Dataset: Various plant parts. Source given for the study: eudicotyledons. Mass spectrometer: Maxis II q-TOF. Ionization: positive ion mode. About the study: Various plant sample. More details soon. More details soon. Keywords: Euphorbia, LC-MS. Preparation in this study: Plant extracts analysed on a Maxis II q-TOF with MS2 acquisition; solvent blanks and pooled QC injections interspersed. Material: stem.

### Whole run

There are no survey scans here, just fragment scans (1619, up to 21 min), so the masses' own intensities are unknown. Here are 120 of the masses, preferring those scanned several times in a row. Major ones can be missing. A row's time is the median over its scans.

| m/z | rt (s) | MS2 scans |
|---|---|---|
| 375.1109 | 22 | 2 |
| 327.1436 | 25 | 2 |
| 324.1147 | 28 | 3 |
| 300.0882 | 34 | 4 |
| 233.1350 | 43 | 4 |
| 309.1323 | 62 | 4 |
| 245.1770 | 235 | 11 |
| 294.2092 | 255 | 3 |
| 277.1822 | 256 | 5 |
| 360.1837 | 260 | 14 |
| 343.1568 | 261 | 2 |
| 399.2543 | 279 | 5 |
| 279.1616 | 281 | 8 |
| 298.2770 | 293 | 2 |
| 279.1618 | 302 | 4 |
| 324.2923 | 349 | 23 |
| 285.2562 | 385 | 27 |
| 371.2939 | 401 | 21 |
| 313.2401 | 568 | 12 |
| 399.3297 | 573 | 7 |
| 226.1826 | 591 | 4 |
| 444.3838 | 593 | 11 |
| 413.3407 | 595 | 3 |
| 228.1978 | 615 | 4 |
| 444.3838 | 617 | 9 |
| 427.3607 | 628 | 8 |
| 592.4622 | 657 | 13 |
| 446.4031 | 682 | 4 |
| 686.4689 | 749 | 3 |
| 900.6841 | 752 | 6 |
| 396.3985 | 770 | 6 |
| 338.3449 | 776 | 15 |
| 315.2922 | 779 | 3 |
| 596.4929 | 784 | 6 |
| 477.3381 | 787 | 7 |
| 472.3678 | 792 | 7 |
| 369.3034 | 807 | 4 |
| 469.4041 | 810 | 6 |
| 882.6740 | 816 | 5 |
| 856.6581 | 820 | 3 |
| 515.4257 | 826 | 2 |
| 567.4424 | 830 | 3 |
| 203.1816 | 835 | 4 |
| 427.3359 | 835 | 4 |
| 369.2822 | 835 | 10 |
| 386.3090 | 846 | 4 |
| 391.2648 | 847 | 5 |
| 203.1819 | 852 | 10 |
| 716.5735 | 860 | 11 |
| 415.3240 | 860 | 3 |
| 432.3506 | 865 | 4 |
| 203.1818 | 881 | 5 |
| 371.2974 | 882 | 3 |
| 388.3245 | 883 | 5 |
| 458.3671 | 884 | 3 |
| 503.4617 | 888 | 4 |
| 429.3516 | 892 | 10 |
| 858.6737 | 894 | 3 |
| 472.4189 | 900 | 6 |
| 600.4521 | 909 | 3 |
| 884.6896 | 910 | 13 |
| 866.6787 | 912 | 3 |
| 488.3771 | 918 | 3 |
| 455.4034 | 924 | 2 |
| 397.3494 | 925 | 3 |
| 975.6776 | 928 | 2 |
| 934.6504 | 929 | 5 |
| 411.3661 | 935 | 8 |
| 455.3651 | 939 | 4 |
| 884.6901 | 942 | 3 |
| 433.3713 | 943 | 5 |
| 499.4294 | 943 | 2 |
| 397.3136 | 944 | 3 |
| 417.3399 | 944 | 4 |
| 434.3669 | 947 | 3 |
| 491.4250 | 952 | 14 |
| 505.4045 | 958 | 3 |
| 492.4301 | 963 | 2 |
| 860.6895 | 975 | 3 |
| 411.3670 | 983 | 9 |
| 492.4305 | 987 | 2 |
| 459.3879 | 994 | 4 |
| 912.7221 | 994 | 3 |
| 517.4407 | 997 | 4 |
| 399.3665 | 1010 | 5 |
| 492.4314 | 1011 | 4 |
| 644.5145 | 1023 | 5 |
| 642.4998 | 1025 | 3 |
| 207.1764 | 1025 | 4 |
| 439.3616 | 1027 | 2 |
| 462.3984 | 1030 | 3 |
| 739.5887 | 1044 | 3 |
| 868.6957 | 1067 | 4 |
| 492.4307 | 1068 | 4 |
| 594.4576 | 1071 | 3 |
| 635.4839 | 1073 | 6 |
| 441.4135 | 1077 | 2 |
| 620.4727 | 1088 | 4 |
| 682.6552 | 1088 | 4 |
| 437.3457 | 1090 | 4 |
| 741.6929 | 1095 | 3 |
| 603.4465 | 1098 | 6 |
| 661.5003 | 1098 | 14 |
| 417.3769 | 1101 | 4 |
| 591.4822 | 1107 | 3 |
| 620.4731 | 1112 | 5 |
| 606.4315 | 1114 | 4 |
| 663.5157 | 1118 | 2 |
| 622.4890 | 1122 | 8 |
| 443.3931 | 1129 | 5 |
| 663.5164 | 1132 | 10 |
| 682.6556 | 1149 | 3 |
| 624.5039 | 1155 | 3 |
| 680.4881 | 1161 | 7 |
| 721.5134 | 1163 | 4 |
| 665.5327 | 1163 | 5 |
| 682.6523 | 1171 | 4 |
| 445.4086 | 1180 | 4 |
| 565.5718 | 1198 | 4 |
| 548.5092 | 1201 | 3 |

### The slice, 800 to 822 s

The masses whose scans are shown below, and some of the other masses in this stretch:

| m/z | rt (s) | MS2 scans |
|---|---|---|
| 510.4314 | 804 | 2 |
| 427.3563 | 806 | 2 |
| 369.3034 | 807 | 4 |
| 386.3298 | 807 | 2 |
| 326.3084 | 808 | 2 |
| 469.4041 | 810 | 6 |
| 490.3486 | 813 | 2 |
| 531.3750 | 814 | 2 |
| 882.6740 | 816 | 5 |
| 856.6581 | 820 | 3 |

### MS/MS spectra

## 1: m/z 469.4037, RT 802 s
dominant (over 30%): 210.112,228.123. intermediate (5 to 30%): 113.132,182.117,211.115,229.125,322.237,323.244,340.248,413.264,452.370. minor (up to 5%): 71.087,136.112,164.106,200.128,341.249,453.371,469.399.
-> Ion formula probably C27H53N2O4+. This scan alone may not settle the call. (p = 0.73)

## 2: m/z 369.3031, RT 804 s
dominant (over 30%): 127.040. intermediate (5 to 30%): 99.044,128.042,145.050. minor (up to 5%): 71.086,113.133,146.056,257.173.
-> Assigned ions: 145.050 C6H9O4+, 127.040 C6H7O3+, 99.044 C5H7O2+. C22H41O4+; most likely C22H40O4 as [M+H]+. No structure assigned. (p = 0.97) Likely class: Fatty Acyls.

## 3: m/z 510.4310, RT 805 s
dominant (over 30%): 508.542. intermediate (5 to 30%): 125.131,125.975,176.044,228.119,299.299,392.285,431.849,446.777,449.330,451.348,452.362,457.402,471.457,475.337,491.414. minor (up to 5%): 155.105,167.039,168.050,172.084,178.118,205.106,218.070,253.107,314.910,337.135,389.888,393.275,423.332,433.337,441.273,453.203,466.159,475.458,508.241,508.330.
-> Ion formula probably C34H56NO2+. This ion alone may not settle the call. Some main peaks are unassigned, so the spectrum may be mixed.

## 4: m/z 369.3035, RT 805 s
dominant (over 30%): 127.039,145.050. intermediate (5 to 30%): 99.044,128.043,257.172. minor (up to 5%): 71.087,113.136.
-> Peaks explained: 257.172 C14H25O4+, 145.050 C6H9O4+, 127.039 C6H7O3+, 99.044 C5H7O2+. C22H41O4+; most likely C22H40O4 as [M+H]+. No structure assigned. (p = 0.74)

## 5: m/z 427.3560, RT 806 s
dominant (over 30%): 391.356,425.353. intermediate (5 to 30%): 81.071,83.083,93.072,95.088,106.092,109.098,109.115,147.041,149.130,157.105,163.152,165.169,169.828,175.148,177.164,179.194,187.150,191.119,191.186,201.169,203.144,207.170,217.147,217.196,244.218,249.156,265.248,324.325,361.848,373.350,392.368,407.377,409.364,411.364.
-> Ion formula probably C29H47O2+.

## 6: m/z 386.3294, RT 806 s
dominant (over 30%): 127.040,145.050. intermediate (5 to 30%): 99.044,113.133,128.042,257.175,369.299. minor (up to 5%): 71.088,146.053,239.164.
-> Comes out with scan 2, and the two masses fit one molecule, C22H40O4, as [M+H]+ there and [M+NH4]+ here. So this ion is probably C22H44NO4+.

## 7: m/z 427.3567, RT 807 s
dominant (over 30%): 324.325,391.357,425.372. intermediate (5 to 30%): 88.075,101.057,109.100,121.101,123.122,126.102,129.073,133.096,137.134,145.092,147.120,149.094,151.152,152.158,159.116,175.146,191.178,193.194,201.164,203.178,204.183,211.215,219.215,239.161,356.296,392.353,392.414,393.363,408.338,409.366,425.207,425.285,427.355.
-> Assigned ions: 203.178 C15H23+, 201.164 C15H21+, 191.178 C14H23+, 159.116 C12H15+, 137.134 C10H17+, 109.100 C8H13+. Ion formula probably C29H47O2+.

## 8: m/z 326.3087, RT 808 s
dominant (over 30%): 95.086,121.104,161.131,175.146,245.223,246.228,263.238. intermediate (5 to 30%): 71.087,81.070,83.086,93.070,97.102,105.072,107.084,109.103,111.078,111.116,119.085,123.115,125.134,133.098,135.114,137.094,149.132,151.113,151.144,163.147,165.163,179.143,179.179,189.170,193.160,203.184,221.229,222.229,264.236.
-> Ion formula probably C20H40NO2+. This scan alone may not settle the call. (p = 0.73)

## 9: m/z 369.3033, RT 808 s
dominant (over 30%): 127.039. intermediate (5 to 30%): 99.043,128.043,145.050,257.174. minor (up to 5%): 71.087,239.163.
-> Assigned ions: 145.050 C6H9O4+, 127.039 C6H7O3+, 99.043 C5H7O2+. C22H41O4+; most likely C22H40O4 as [M+H]+. No structure assigned. (p = 0.74)

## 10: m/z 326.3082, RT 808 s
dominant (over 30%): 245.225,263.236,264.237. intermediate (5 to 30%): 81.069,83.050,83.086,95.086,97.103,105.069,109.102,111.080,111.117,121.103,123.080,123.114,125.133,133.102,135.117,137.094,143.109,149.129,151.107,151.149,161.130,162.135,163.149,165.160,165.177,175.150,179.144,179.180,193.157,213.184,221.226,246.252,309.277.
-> Fragments: 263.236 C18H31O+, 245.225 C18H29+, 163.149 C12H19+, 95.086 C7H11+. C20H40NO2+; most likely C20H36O2 as [M+NH4]+. No structure assigned. (p = 0.76) Likely class: Fatty Acyls.

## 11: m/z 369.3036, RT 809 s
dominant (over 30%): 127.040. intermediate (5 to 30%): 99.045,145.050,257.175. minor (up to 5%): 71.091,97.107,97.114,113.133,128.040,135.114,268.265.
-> Peaks explained: 257.175 C14H25O4+, 145.050 C6H9O4+, 127.040 C6H7O3+, 99.045 C5H7O2+. C22H41O4+; most likely C22H40O4 as [M+H]+. No structure assigned. (p = 0.73)

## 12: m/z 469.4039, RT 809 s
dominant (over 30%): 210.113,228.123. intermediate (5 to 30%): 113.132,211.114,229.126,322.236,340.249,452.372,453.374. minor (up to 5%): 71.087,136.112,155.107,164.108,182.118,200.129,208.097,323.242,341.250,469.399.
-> Ion formula probably C27H53N2O4+. This scan alone may not settle the call. (p = 0.72)

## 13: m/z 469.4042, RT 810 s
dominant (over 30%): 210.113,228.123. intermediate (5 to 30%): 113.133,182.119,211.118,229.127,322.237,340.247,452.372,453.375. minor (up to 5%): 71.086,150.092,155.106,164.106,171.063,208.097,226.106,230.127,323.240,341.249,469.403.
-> Ion formula probably C27H53N2O4+. This scan alone may not settle the call. (p = 0.73)

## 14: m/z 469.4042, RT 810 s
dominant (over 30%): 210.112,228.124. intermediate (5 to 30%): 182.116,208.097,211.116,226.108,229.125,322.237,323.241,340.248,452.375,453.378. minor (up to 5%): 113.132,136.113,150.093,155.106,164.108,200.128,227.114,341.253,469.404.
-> Losses from the precursor: NH3 to 452.375. Ion formula probably C27H53N2O4+. This scan alone may not settle the call. (p = 0.73)

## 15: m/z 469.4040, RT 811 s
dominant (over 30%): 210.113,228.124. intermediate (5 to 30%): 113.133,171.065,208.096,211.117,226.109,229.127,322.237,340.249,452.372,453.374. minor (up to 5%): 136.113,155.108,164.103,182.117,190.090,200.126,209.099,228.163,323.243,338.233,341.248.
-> Ion formula probably C27H53N2O4+. This scan alone may not settle the call. (p = 0.72)

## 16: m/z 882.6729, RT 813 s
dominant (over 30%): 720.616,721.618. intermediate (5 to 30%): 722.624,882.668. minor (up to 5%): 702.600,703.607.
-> Losses from the precursor: C6H10O5 to 720.616. Ion formula probably C50H92NO11+. This ion alone may not settle the call. (p = 0.55)

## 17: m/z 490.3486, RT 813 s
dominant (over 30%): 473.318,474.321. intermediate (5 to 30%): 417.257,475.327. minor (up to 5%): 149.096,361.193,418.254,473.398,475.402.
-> Losses from the precursor: NH3 to 473.318. Formula candidates: C24H48N3O7+ 0.46.

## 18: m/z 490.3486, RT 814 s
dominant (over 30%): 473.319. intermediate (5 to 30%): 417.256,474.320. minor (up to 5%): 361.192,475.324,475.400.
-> Losses from the precursor: NH3 to 473.319. Formula candidates: C24H48N3O7+ 0.50.

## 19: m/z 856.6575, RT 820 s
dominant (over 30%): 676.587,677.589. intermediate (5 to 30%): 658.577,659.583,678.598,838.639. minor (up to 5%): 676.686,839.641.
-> Losses from the precursor: H2O to 838.639, C6H12O6 to 676.587.

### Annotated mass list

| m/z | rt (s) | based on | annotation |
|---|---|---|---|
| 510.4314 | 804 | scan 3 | tentatively C34H56NO2+ (the spectrum may be mixed) |
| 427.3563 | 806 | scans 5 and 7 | tentatively C29H47O2+ |
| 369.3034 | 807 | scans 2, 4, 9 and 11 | probably C22H40O4 [M+H]+ |
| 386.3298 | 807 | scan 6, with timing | probably [M+NH4]+ of the molecule that gives 369.3034 (C22H40O4) |
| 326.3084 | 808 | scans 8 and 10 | probably C20H36O2 [M+NH4]+ |
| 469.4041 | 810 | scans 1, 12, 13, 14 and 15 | tentatively C27H53N2O4+ |
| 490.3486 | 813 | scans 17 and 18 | not assigned |
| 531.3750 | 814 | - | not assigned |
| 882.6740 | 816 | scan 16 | tentatively C50H92NO11+ |
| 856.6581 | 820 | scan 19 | not assigned |

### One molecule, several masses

- At 807 s, 2 masses probably come from one molecule, C22H40O4: 369.3034 [M+H]+ and 386.3298 [M+NH4]+.